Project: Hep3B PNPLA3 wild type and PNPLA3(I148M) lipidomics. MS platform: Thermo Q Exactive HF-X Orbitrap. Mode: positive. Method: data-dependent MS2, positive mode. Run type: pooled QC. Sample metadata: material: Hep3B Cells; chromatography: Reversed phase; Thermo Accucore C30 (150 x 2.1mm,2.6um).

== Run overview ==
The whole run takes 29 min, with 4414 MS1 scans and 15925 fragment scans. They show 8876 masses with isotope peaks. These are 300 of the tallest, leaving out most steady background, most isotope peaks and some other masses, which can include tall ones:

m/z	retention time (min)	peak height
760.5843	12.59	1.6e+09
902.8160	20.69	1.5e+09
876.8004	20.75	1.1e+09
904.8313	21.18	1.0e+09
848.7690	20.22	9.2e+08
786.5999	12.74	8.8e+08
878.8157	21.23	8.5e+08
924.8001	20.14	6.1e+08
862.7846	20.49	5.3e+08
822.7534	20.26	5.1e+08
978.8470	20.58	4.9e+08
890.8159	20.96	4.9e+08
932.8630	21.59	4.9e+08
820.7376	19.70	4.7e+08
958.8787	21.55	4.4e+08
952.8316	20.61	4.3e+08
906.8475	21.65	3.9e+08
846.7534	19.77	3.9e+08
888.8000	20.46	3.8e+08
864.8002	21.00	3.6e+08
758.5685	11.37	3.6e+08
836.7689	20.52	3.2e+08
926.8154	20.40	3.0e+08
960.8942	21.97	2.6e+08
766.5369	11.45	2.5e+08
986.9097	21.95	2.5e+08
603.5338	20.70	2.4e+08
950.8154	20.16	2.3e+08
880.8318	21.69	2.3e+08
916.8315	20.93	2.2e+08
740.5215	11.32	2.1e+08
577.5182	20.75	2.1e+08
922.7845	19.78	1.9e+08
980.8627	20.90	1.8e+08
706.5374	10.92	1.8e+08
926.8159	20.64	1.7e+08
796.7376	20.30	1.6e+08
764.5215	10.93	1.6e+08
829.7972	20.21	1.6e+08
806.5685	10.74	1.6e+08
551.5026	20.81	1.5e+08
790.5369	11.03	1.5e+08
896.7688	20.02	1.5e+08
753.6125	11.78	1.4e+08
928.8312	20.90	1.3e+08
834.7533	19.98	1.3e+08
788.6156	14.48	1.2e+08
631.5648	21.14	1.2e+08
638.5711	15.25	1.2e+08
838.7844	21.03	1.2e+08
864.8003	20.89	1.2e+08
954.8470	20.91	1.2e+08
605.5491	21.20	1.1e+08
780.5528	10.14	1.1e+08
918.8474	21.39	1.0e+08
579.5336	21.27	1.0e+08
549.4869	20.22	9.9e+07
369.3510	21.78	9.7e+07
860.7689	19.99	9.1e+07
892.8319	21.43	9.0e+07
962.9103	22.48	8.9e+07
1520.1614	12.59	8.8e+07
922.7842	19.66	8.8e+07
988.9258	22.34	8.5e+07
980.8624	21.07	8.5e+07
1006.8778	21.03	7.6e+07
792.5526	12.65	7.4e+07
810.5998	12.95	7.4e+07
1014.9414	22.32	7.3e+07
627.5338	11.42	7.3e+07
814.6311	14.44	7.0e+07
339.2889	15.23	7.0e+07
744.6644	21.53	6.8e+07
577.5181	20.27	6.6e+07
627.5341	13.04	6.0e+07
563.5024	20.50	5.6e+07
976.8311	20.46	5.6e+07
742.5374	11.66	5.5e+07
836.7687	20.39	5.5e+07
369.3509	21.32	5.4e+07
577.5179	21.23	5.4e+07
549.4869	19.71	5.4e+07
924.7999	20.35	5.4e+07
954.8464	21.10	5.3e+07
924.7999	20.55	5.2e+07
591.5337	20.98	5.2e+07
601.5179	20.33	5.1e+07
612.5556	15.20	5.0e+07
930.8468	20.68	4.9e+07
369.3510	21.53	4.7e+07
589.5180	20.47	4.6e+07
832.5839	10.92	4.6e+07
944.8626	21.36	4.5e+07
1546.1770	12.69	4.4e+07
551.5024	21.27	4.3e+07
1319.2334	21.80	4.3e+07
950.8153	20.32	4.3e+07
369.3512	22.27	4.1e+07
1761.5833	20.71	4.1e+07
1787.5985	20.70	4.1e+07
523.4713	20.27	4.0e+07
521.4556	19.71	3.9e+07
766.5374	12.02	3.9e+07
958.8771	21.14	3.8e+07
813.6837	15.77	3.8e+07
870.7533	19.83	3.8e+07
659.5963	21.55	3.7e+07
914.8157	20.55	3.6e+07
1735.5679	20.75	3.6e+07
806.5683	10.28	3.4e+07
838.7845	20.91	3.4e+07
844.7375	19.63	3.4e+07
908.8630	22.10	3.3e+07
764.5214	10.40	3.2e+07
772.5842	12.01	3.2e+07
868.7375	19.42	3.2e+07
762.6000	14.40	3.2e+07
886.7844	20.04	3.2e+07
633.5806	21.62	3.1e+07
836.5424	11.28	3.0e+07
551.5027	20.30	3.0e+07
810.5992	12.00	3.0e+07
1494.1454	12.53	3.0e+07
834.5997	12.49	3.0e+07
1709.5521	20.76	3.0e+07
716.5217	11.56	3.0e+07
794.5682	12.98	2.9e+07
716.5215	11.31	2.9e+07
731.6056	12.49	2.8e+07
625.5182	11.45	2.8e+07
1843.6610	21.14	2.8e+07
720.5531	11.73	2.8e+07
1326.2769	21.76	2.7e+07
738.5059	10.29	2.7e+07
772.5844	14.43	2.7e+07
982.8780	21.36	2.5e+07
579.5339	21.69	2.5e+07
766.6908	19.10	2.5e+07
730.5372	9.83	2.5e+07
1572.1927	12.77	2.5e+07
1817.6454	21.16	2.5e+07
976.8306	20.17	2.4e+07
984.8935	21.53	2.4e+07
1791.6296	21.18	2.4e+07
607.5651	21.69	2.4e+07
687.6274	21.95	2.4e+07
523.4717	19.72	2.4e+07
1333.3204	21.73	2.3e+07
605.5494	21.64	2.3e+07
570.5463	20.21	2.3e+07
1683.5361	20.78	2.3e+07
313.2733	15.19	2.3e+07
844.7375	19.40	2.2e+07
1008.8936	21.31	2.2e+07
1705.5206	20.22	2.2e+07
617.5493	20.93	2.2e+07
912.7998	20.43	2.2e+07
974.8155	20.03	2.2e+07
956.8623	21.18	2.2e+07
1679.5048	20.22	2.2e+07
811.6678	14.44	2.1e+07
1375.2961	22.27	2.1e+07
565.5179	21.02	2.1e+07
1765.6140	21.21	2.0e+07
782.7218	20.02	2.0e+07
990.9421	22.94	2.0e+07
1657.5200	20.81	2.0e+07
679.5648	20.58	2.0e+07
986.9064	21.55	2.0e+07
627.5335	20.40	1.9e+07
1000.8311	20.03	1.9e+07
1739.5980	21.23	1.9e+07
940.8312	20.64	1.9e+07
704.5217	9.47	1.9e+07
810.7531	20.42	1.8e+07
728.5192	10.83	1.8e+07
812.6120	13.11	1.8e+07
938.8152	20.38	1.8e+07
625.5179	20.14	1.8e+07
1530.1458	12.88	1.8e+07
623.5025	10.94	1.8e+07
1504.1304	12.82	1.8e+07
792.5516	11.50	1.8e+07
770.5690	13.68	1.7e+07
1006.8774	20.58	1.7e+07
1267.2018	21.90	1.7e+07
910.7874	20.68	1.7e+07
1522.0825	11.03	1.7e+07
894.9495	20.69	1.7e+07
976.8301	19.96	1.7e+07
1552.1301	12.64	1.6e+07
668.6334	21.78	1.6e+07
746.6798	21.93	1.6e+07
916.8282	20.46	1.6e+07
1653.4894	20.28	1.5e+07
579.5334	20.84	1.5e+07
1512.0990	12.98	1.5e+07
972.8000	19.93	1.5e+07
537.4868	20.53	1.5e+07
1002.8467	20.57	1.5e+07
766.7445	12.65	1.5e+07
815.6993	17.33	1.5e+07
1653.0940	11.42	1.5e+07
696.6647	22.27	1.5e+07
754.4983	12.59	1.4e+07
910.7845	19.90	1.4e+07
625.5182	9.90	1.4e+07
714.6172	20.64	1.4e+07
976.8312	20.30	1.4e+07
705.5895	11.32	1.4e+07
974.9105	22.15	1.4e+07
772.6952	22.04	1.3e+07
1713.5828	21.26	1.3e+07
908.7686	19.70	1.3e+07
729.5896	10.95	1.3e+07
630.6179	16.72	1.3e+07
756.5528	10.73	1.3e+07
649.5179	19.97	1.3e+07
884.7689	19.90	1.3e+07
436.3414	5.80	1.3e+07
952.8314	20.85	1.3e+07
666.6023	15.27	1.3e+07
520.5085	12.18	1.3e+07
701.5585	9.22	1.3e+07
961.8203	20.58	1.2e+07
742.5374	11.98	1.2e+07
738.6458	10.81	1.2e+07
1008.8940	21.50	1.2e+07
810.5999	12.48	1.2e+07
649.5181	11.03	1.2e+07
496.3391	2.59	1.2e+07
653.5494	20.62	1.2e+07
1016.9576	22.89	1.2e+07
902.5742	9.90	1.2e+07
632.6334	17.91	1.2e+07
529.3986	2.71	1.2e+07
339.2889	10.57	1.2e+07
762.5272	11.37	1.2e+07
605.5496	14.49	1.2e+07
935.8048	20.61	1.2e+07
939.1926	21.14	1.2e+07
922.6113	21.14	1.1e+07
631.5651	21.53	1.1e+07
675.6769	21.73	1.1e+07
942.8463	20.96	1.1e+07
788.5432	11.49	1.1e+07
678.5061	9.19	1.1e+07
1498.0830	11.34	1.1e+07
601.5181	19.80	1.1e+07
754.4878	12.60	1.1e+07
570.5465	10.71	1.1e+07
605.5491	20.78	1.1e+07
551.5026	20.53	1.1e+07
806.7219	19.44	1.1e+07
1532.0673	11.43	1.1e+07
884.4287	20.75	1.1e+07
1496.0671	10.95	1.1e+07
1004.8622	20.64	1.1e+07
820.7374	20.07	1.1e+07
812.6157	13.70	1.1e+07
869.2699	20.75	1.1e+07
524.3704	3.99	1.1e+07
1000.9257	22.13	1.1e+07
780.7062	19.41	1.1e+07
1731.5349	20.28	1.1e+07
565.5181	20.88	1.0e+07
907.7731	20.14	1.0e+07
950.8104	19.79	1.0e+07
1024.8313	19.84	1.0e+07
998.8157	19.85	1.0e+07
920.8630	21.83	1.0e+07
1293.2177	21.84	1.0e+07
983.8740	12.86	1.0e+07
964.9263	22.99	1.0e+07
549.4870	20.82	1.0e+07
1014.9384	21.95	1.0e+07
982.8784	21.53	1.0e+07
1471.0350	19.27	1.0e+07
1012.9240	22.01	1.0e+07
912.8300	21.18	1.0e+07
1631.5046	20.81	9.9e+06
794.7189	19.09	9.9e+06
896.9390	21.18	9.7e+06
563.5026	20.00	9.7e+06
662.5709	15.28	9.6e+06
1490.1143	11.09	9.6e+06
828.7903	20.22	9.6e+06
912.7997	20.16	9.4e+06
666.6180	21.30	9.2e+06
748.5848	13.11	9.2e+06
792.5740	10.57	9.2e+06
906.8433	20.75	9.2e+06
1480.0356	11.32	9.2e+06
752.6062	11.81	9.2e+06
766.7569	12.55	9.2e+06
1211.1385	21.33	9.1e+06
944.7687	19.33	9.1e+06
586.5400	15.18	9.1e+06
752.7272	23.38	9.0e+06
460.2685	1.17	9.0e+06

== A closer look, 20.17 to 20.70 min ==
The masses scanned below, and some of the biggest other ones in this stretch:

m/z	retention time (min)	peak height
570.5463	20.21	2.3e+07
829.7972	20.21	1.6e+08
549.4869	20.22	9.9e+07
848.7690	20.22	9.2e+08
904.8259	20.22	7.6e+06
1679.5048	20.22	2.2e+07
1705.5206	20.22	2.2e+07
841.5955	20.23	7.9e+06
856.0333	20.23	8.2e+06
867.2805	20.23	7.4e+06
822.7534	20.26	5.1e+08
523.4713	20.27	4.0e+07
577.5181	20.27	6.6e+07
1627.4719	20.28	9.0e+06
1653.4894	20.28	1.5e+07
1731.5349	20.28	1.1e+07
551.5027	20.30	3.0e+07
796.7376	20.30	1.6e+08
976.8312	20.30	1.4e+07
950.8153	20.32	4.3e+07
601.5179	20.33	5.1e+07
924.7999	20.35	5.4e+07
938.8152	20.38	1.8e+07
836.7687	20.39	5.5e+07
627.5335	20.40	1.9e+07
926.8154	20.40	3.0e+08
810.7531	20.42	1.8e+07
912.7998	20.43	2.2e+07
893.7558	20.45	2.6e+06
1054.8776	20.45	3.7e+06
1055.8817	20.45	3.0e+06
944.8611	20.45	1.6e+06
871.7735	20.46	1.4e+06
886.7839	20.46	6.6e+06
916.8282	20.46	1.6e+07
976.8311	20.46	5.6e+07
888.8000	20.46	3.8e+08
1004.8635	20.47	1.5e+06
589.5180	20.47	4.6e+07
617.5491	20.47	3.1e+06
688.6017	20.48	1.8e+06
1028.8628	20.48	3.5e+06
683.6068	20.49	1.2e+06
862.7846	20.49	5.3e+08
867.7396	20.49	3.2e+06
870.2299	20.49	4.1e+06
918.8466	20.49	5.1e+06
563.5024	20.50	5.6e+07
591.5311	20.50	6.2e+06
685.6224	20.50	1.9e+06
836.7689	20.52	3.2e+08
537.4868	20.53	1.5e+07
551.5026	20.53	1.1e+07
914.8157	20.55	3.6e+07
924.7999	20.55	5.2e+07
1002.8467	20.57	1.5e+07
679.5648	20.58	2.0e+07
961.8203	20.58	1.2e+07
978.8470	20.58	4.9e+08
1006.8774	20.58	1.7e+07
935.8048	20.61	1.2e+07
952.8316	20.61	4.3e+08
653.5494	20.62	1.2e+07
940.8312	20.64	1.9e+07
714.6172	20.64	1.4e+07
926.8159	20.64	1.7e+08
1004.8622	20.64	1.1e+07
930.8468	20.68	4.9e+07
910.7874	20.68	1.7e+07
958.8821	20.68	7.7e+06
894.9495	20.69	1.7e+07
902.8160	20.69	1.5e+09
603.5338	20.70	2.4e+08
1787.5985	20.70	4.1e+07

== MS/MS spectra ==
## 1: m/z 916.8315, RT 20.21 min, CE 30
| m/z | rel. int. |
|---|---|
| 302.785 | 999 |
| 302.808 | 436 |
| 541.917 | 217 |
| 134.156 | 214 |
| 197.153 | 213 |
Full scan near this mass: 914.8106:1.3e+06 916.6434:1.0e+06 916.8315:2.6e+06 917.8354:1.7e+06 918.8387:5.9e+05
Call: Ion formula probably C58H110NO6+. Much of the strong signal is not assigned to this ion.

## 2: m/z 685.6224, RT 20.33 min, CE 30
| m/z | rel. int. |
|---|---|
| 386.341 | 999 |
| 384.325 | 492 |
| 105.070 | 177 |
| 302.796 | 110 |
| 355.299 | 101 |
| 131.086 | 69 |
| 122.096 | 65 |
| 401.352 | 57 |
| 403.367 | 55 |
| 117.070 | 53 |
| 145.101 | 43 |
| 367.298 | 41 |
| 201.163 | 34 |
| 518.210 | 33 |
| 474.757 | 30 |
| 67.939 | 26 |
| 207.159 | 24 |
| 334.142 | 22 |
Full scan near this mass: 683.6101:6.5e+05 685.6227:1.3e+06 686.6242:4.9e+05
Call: Ion formula probably C44H81N2O3+.

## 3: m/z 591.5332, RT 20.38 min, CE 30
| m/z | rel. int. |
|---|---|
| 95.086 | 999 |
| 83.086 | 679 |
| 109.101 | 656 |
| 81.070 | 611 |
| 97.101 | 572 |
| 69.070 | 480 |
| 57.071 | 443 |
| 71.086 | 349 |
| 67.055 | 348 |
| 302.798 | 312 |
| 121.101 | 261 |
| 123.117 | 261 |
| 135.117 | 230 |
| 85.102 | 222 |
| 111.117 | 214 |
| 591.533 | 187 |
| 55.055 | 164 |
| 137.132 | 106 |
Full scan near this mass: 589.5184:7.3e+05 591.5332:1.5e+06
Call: Ion formula C38H71O4+; adduct and structure open. Class: Glycerolipids.
Assigned peaks:
  591.533 C38H71O4+ precursor
  137.132 C10H17+
  135.117 C10H15+
  123.117 C9H15+
  121.101 C9H13+
  111.117 C8H15+
  109.101 C8H13+
  97.101 C7H13+
  95.086 C7H11+
  85.102 C6H13+
  83.086 C6H11+
  81.070 C6H9+
  71.086 C5H11+
  69.070 C5H9+
  67.055 C5H7+
  57.071 C4H9+
  55.055 C4H7+

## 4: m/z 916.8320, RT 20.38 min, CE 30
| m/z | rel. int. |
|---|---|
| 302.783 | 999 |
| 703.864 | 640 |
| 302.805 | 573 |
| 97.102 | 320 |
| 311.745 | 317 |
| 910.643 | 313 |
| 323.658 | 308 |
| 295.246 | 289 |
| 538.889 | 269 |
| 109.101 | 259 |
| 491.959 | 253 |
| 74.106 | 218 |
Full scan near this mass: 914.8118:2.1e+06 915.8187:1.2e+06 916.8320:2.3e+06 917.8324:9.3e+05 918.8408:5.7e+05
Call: Ion formula probably C58H110NO6+. Much of the strong signal is not assigned to this ion.

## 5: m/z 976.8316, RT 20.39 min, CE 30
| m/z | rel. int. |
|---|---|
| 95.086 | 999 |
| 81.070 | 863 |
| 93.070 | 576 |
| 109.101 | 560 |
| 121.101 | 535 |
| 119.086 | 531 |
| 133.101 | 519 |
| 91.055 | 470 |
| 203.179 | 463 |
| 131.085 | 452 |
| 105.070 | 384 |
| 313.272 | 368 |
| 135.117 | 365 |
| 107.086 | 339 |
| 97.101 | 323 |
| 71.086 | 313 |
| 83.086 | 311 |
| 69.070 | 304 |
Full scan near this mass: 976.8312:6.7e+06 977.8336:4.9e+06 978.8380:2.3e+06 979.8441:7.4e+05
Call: Ion C63H110NO6+, likely [M+NH4]+ of C63H106O6; structure open. Class: Glycerolipids.
Assigned peaks:
  203.179 C15H23+
  135.117 C10H15+
  133.101 C10H13+
  131.085 C10H11+
  121.101 C9H13+
  119.086 C9H11+
  109.101 C8H13+
  107.086 C8H11+
  105.070 C8H9+
  97.101 C7H13+
  95.086 C7H11+
  93.070 C7H9+
  91.055 C7H7+
  83.086 C6H11+
  81.070 C6H9+
  71.086 C5H11+
  69.070 C5H9+

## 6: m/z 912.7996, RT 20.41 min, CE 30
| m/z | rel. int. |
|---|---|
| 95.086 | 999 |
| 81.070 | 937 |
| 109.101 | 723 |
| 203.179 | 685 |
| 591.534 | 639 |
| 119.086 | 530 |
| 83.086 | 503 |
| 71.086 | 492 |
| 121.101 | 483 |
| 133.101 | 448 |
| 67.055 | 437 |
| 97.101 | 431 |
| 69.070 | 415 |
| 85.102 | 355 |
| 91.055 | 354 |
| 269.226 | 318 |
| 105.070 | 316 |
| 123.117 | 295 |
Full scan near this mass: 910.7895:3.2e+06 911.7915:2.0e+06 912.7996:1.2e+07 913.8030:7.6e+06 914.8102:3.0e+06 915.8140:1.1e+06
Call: Ion C58H106NO6+, likely [M+NH4]+ of C58H102O6; structure open. Class: Glycerolipids.
Assigned peaks:
  269.226 C20H29+
  203.179 C15H23+
  133.101 C10H13+
  123.117 C9H15+
  121.101 C9H13+
  119.086 C9H11+
  109.101 C8H13+
  105.070 C8H9+
  97.101 C7H13+
  95.086 C7H11+
  91.055 C7H7+
  85.102 C6H13+
  83.086 C6H11+
  81.070 C6H9+
  71.086 C5H11+
  69.070 C5H9+
  67.055 C5H7+

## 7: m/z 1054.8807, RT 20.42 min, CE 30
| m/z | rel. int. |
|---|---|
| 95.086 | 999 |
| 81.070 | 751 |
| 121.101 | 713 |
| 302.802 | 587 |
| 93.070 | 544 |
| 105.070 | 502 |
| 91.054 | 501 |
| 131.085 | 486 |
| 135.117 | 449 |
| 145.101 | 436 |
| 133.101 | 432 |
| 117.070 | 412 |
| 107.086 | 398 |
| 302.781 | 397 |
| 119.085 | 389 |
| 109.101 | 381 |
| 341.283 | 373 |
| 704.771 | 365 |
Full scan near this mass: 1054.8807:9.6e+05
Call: No annotation.

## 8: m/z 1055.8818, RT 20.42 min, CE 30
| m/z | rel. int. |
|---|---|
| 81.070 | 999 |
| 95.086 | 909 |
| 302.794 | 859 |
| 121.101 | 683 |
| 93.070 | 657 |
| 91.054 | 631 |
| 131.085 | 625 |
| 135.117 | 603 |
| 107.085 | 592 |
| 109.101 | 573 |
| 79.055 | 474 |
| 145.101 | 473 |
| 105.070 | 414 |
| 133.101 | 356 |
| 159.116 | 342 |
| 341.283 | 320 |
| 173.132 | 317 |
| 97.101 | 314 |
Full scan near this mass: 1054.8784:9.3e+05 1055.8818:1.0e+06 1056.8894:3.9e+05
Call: Unknown.

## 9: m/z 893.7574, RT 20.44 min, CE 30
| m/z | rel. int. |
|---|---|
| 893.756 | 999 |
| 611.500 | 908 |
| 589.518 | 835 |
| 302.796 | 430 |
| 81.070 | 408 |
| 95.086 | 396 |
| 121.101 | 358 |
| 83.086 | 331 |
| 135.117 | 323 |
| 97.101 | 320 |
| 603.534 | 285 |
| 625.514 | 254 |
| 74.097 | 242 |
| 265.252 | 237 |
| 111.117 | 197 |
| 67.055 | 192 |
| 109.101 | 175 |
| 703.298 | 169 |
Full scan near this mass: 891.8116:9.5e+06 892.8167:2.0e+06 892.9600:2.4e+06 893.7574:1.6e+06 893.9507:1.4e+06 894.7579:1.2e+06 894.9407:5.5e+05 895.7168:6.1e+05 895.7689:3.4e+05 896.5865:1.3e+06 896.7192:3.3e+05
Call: Ion formula C56H102NaO6+; adduct and structure open. Class: Glycerolipids.
Assigned peaks:
  893.756 C56H102NaO6+ precursor
  603.534 C37H72NaO4+
  589.518 C36H70NaO4+
  135.117 C10H15+
  121.101 C9H13+
  111.117 C8H15+
  109.101 C8H13+
  97.101 C7H13+
  95.086 C7H11+
  83.086 C6H11+
  81.070 C6H9+
  67.055 C5H7+

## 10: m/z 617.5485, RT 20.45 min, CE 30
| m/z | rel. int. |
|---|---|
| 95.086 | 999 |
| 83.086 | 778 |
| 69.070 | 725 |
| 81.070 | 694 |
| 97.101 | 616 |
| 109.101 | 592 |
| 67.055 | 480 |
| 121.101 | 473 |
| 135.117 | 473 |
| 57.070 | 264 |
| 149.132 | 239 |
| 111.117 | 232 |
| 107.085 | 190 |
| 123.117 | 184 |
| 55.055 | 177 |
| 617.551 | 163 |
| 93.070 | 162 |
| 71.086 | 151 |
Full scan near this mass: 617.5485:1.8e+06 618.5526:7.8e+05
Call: Ion formula probably C40H73O4+.
Assigned peaks:
  617.551 C40H73O4+ precursor
  149.132 C11H17+
  135.117 C10H15+
  123.117 C9H15+
  121.101 C9H13+
  111.117 C8H15+
  109.101 C8H13+
  107.085 C8H11+
  97.101 C7H13+
  95.086 C7H11+
  93.070 C7H9+
  83.086 C6H11+
  81.070 C6H9+
  71.086 C5H11+
  69.070 C5H9+
  67.055 C5H7+
  57.070 C4H9+
  55.055 C4H7+

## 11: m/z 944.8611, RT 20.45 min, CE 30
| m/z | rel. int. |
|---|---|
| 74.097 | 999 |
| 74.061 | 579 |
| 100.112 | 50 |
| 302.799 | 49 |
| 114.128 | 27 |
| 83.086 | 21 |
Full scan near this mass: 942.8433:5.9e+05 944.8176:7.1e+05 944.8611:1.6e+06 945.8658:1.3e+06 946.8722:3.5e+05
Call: No confident match or formula.

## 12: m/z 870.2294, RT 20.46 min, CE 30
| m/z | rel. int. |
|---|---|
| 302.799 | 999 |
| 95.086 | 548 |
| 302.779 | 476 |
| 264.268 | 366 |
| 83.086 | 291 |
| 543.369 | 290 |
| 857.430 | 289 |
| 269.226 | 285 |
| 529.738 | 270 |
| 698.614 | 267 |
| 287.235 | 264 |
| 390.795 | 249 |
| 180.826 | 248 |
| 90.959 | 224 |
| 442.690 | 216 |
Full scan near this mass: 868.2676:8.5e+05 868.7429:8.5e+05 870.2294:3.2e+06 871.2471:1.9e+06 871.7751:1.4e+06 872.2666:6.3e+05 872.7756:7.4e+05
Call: No confident match or formula.

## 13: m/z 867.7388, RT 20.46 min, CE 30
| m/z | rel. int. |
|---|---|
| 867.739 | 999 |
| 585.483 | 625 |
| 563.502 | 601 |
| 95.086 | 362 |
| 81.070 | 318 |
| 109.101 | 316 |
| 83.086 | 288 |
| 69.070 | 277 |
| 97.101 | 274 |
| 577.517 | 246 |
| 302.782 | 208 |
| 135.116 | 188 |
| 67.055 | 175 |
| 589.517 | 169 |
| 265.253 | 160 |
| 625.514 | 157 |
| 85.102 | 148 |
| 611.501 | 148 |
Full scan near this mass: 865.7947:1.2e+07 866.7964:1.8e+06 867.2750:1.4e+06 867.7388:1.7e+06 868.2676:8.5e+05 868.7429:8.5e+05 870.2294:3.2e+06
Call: Ion formula probably C54H100NaO6+. Class: Glycerolipids.
Assigned peaks:
  867.739 C54H100NaO6+ precursor
  611.501 C38H68NaO4+
  589.517 C36H70NaO4+
  577.517 C35H70NaO4+
  563.502 C34H68NaO4+
  265.253 C18H33O+
  135.116 C10H15+
  109.101 C8H13+
  97.101 C7H13+
  95.086 C7H11+
  85.102 C6H13+
  83.086 C6H11+
  81.070 C6H9+
  69.070 C5H9+
  67.055 C5H7+

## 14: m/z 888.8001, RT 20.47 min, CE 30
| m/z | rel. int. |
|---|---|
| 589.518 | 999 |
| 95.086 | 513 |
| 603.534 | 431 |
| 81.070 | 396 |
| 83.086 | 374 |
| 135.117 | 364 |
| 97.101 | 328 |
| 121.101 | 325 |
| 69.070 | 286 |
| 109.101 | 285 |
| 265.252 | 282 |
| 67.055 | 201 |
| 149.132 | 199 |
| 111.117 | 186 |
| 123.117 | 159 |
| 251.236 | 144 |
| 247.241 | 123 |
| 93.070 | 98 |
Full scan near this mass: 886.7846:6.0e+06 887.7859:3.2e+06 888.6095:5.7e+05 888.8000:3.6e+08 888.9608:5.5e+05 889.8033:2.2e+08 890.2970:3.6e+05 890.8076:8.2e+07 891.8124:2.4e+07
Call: Elutes with scan 9, and together they fit one molecule, C56H102O6, as [M+Na]+ there and [M+NH4]+ here. triacylglycerol; TG 53:3; C56H102O6; [M+NH4]+.
Assigned peaks:
  265.252 C18H33O+
  149.132 C11H17+
  135.117 C10H15+
  123.117 C9H15+
  121.101 C9H13+
  111.117 C8H15+
  109.101 C8H13+
  97.101 C7H13+
  95.086 C7H11+
  93.070 C7H9+
  83.086 C6H11+
  81.070 C6H9+
  69.070 C5H9+
  67.055 C5H7+

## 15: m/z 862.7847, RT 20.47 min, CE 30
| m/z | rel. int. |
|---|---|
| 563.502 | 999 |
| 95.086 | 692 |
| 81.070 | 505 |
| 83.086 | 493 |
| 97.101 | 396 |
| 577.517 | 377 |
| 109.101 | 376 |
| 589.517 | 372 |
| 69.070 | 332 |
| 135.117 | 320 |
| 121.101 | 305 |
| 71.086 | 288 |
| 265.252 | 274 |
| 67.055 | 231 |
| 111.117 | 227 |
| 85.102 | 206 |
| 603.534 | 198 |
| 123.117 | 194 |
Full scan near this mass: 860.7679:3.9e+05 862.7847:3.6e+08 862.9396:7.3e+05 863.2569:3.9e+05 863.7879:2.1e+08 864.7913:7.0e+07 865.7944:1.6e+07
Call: Level 3: TG 51:2 | C54H100O6 | [M+NH4]+.
Assigned peaks:
  135.117 C10H15+
  123.117 C9H15+
  121.101 C9H13+
  111.117 C8H15+
  109.101 C8H13+
  97.101 C7H13+
  95.086 C7H11+
  85.102 C6H13+
  83.086 C6H11+
  81.070 C6H9+
  71.086 C5H11+
  69.070 C5H9+
  67.055 C5H7+

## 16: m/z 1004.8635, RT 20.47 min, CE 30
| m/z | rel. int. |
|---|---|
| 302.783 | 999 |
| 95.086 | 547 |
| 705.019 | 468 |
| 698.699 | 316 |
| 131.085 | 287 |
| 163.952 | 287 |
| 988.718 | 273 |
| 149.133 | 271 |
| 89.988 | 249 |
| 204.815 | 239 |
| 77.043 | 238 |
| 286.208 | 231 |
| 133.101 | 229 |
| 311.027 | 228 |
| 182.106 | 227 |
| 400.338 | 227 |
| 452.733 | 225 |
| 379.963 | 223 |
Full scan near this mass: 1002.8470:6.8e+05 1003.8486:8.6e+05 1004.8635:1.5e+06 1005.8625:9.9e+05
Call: Ion formula probably C65H114NO6+. Much of the strong signal is not assigned to this ion.

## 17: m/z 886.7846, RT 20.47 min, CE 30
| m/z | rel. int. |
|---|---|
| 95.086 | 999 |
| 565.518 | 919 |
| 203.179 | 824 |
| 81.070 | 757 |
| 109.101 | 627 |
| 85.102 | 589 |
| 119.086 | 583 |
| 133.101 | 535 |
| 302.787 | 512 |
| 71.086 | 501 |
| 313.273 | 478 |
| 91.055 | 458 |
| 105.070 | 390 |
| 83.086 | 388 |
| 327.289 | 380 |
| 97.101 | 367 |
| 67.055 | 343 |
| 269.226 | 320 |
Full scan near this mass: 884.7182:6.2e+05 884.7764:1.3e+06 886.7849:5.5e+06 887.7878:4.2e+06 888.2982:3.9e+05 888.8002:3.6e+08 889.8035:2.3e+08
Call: Ion formula probably C56H104NO6+.
Assigned peaks:
  203.179 C15H23+
  133.101 C10H13+
  119.086 C9H11+
  109.101 C8H13+
  105.070 C8H9+
  97.101 C7H13+
  95.086 C7H11+
  91.055 C7H7+
  85.102 C6H13+
  83.086 C6H11+
  81.070 C6H9+
  71.086 C5H11+
  67.055 C5H7+

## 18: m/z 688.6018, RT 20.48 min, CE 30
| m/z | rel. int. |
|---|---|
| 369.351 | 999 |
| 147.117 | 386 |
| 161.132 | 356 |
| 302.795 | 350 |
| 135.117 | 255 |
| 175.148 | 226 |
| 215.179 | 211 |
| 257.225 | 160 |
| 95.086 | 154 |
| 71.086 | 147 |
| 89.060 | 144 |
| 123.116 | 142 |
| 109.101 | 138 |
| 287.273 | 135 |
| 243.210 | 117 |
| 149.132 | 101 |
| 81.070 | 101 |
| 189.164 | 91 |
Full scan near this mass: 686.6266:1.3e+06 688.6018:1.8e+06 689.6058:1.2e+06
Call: Level 3: CE 20:5 | C47H74O2 | [M+NH4]+.
Assigned peaks:
  215.179 C16H23+
  189.164 C14H21+
  175.148 C13H19+
  161.132 C12H17+
  149.132 C11H17+
  147.117 C11H15+
  135.117 C10H15+
  123.116 C9H15+
  109.101 C8H13+
  95.086 C7H11+
  81.070 C6H9+
  71.086 C5H11+

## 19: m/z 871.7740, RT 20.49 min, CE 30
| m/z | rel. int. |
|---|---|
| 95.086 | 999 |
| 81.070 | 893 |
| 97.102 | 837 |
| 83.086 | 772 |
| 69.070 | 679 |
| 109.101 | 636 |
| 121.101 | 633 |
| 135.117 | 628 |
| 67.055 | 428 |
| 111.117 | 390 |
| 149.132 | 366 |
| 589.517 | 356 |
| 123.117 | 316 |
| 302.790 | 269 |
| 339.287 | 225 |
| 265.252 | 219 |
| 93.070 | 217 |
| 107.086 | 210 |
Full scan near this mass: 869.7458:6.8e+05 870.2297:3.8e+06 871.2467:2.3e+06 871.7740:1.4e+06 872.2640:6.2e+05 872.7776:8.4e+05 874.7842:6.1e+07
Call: Appears at about the same time as scan 14, and together they fit one molecule, C56H102O6, as [M+NH4]+ there and [M+H]+ here. The ion is then C56H103O6+.
Assigned peaks:
  149.132 C11H17+
  135.117 C10H15+
  123.117 C9H15+
  121.101 C9H13+
  111.117 C8H15+
  109.101 C8H13+
  107.086 C8H11+
  97.102 C7H13+
  95.086 C7H11+
  93.070 C7H9+
  83.086 C6H11+
  81.070 C6H9+
  69.070 C5H9+
  67.055 C5H7+

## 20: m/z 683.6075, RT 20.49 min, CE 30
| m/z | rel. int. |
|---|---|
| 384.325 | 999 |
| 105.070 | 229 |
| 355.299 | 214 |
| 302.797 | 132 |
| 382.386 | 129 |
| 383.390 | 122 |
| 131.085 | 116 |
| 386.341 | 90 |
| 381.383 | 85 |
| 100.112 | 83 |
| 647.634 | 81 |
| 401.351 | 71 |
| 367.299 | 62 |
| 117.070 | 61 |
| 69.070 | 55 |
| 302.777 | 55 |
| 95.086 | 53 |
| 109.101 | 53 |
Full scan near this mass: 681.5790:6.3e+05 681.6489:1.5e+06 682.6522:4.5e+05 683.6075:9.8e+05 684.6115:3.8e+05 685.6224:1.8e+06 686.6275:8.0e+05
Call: Candidate ion formulas, none certain: C42H84O4P+ 0.09.

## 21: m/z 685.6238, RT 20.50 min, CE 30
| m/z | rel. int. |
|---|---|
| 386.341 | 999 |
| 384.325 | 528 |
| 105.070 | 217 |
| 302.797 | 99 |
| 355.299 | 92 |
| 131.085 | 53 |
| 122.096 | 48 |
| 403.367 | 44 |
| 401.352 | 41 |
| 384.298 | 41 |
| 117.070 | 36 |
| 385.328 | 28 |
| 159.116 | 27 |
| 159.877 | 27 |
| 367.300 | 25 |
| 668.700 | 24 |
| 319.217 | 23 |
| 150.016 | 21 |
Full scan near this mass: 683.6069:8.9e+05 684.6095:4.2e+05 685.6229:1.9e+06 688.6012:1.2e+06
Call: Ion formula probably C44H81N2O3+.

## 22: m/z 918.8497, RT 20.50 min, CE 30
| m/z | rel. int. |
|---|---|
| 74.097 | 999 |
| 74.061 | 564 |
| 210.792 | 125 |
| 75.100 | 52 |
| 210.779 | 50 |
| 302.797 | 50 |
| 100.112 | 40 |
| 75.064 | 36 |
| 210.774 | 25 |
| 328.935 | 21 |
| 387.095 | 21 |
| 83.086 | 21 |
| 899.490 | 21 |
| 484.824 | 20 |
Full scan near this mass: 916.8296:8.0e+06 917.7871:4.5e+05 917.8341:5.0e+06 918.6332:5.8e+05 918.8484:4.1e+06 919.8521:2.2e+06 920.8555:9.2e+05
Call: Unassigned.

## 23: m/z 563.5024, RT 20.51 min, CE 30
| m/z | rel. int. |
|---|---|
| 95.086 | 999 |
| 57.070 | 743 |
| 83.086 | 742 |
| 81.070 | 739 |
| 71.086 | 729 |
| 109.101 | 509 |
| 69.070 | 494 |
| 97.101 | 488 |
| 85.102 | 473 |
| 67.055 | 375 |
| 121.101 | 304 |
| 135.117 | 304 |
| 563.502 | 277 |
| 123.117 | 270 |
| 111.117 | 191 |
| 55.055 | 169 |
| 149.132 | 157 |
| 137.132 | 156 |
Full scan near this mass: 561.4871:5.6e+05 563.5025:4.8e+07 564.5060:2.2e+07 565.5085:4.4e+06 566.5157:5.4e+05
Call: Ion formula C36H67O4+; adduct and structure open. Class: Glycerolipids.
Assigned peaks:
  563.502 C36H67O4+ precursor
  149.132 C11H17+
  137.132 C10H17+
  135.117 C10H15+
  123.117 C9H15+
  121.101 C9H13+
  111.117 C8H15+
  109.101 C8H13+
  97.101 C7H13+
  95.086 C7H11+
  85.102 C6H13+
  83.086 C6H11+
  81.070 C6H9+
  71.086 C5H11+
  69.070 C5H9+
  67.055 C5H7+
  57.070 C4H9+
  55.055 C4H7+

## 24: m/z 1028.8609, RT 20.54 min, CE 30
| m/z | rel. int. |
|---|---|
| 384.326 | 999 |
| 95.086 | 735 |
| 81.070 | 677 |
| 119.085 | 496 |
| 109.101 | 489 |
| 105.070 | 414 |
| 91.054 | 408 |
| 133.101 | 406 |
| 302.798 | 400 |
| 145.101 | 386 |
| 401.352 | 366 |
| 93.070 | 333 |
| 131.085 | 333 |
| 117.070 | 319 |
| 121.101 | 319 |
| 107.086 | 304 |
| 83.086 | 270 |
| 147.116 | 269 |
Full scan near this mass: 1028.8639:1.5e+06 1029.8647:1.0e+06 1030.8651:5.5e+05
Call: Ion formula C67H114NO6+; adduct and structure open. Class: Glycerolipids.
Assigned peaks:
  147.116 C11H15+
  145.101 C11H13+
  133.101 C10H13+
  131.085 C10H11+
  121.101 C9H13+
  119.085 C9H11+
  117.070 C9H9+
  109.101 C8H13+
  107.086 C8H11+
  105.070 C8H9+
  95.086 C7H11+
  93.070 C7H9+
  91.054 C7H7+
  83.086 C6H11+
  81.070 C6H9+

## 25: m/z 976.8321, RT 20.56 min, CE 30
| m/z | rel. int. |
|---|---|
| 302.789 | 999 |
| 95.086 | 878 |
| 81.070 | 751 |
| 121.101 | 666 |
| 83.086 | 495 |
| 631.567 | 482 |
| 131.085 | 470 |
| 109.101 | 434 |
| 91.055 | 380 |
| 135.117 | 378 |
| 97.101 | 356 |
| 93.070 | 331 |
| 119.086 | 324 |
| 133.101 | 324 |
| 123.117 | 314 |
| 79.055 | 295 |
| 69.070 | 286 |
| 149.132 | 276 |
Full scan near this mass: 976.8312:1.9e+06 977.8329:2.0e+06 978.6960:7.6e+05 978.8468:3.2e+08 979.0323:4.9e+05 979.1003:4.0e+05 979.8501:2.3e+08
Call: Ion formula C63H110NO6+; adduct and structure open. Class: Glycerolipids.
Assigned peaks:
  631.567 C41H75O4+
  149.132 C11H17+
  135.117 C10H15+
  133.101 C10H13+
  131.085 C10H11+
  123.117 C9H15+
  121.101 C9H13+
  119.086 C9H11+
  109.101 C8H13+
  97.101 C7H13+
  95.086 C7H11+
  93.070 C7H9+
  91.055 C7H7+
  83.086 C6H11+
  81.070 C6H9+
  79.055 C6H7+
  69.070 C5H9+

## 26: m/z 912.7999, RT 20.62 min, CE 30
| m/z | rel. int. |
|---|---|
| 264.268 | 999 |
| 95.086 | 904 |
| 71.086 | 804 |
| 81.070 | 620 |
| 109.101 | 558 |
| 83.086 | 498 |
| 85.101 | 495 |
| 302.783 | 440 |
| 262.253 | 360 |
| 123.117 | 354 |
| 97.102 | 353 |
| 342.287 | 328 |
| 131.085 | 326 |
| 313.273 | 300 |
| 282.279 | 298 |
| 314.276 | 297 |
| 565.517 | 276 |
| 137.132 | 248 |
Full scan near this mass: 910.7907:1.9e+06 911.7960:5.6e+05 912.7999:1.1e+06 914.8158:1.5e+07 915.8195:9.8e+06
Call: Ion formula C58H106NO6+; adduct and structure open. Class: Glycerolipids.
Assigned peaks:
  282.279 C18H36NO+
  262.253 C18H32N+
  137.132 C10H17+
  131.085 C10H11+
  123.117 C9H15+
  109.101 C8H13+
  97.102 C7H13+
  95.086 C7H11+
  85.101 C6H13+
  83.086 C6H11+
  81.070 C6H9+
  71.086 C5H11+

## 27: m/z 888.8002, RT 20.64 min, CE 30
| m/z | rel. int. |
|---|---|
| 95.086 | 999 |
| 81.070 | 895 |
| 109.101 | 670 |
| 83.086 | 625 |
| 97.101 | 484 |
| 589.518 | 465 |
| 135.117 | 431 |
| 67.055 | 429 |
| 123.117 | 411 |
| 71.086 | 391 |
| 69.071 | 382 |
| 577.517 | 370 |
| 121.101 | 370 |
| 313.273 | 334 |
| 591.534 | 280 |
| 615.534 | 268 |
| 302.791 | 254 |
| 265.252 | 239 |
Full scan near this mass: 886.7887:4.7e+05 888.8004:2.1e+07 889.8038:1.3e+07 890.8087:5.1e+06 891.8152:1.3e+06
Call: Comes out with scan 9, and together they fit one molecule, C56H102O6, as [M+Na]+ there and [M+NH4]+ here. Level 3: TG 53:3 | C56H102O6 | [M+NH4]+.
Assigned peaks:
  265.252 C18H33O+
  135.117 C10H15+
  123.117 C9H15+
  121.101 C9H13+
  109.101 C8H13+
  97.101 C7H13+
  95.086 C7H11+
  83.086 C6H11+
  81.070 C6H9+
  71.086 C5H11+
  69.071 C5H9+
  67.055 C5H7+

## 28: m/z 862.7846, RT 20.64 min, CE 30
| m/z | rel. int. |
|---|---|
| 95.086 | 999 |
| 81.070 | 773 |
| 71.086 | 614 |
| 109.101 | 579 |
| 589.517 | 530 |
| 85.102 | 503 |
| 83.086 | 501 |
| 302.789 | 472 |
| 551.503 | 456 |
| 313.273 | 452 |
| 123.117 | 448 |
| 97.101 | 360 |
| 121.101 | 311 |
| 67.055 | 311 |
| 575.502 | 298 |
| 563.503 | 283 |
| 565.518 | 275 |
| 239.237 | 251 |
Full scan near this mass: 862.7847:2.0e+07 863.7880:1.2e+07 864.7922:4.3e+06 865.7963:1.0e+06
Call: triacylglycerol; TG 51:2; C54H100O6; [M+NH4]+.
Assigned peaks:
  551.503 C35H67O4+
  239.237 C16H31O+
  123.117 C9H15+
  121.101 C9H13+
  109.101 C8H13+
  97.101 C7H13+
  95.086 C7H11+
  85.102 C6H13+
  83.086 C6H11+
  81.070 C6H9+
  71.086 C5H11+
  67.055 C5H7+

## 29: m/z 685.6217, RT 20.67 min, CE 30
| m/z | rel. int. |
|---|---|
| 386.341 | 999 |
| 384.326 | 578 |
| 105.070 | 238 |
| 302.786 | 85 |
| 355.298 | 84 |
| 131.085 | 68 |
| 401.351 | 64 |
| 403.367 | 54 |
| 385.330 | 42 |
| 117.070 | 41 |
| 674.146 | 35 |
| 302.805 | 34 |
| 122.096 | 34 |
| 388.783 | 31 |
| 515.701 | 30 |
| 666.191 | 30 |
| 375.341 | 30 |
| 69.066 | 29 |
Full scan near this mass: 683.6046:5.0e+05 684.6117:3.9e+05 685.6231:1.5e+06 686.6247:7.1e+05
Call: Ion formula probably C44H81N2O3+.

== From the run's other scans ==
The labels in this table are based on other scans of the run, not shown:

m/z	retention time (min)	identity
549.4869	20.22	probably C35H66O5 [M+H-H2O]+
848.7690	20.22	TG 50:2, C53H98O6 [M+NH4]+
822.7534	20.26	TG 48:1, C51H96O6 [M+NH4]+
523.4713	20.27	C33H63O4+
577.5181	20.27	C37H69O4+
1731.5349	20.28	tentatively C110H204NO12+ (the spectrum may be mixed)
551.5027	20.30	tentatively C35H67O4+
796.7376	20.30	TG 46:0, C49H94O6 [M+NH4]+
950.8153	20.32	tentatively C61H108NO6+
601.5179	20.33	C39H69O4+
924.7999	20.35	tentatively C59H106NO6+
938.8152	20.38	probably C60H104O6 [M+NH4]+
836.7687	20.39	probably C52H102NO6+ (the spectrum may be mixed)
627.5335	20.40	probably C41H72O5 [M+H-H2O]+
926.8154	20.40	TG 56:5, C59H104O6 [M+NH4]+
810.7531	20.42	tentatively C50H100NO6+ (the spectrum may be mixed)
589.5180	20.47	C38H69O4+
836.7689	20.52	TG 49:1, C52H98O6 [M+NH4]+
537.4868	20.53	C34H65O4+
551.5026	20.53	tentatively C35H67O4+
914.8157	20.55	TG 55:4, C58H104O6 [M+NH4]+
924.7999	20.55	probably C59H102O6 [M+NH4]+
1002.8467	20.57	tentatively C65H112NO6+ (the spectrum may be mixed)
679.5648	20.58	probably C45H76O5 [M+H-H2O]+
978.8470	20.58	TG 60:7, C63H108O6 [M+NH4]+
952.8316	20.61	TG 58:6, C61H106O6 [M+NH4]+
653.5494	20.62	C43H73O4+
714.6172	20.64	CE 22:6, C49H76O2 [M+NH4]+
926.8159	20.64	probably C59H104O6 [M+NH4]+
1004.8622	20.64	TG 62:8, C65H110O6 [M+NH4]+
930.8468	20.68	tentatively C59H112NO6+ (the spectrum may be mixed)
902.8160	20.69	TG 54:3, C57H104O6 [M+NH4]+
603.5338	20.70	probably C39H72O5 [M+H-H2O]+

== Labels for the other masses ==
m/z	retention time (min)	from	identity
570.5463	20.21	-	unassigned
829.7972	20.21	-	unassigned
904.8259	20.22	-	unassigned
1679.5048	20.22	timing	probably [2M+NH4]+ of the molecule that gives 848.7690 (TG 50:2)
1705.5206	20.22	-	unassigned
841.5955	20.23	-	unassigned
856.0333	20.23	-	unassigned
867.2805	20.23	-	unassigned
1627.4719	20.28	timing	probably [2M+NH4]+ of the molecule that gives 822.7534 (TG 48:1)
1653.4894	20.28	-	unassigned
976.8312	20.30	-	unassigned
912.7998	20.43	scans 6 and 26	probably C58H102O6 [M+NH4]+
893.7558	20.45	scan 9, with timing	probably [M+Na]+ of the molecule that gives 888.8000 (TG 53:3)
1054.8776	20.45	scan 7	unassigned
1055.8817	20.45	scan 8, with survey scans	probably an isotope peak of 1054.8776
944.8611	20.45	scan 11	unassigned
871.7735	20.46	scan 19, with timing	probably [M+H]+ of the molecule that gives 888.8000 (TG 53:3)
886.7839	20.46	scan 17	tentatively C56H104NO6+
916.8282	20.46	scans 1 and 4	tentatively C58H110NO6+ (the spectrum may be mixed)
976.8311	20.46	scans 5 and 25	probably C63H106O6 [M+NH4]+
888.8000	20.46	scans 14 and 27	TG 53:3, C56H102O6 [M+NH4]+
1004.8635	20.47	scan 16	tentatively C65H114NO6+ (the spectrum may be mixed)
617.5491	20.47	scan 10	tentatively C40H73O4+
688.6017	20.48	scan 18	CE 20:5, C47H74O2 [M+NH4]+
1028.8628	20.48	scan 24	C67H114NO6+
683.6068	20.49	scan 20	unassigned
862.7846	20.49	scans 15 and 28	TG 51:2, C54H100O6 [M+NH4]+
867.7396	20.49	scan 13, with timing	probably [M+Na]+ of the molecule that gives 862.7846 (TG 51:2)
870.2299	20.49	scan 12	unassigned
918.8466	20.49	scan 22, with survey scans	probably an isotope peak of 916.8282
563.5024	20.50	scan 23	C36H67O4+
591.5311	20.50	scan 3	C38H71O4+
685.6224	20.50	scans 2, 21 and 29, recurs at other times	tentatively C44H81N2O3+ (perhaps background, or a peak's tail)
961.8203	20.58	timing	probably [M+H]+ of the molecule that gives 978.8470 (TG 60:7)
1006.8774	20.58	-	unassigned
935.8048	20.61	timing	probably [M+H]+ of the molecule that gives 952.8316 (TG 58:6)
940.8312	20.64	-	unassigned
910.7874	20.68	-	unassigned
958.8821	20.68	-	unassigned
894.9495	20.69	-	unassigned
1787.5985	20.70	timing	probably [2M+NH4]+ of the molecule that gives 902.8160 (TG 54:3)

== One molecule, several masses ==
- At 20.22 min, 2 masses probably come from one molecule, TG 50:2 (C53H98O6): 848.7690 [M+NH4]+ and 1679.5048 [2M+NH4]+.
- At 20.26 min, 2 masses probably come from one molecule, TG 48:1 (C51H96O6): 822.7534 [M+NH4]+ and 1627.4719 [2M+NH4]+.
- At 20.46 min, 3 masses probably come from one molecule, TG 53:3 (C56H102O6): 888.8000 [M+NH4]+, 871.7735 [M+H]+ and 893.7558 [M+Na]+.
- At 20.49 min, 2 masses probably come from one molecule, TG 51:2 (C54H100O6): 862.7846 [M+NH4]+ and 867.7396 [M+Na]+.
- At 20.58 min, 2 masses probably come from one molecule, TG 60:7 (C63H108O6): 978.8470 [M+NH4]+ and 961.8203 [M+H]+.
- At 20.61 min, 2 masses probably come from one molecule, TG 58:6 (C61H106O6): 952.8316 [M+NH4]+ and 935.8048 [M+H]+.
- At 20.69 min, 2 masses probably come from one molecule, TG 54:3 (C57H104O6): 902.8160 [M+NH4]+ and 1787.5985 [2M+NH4]+.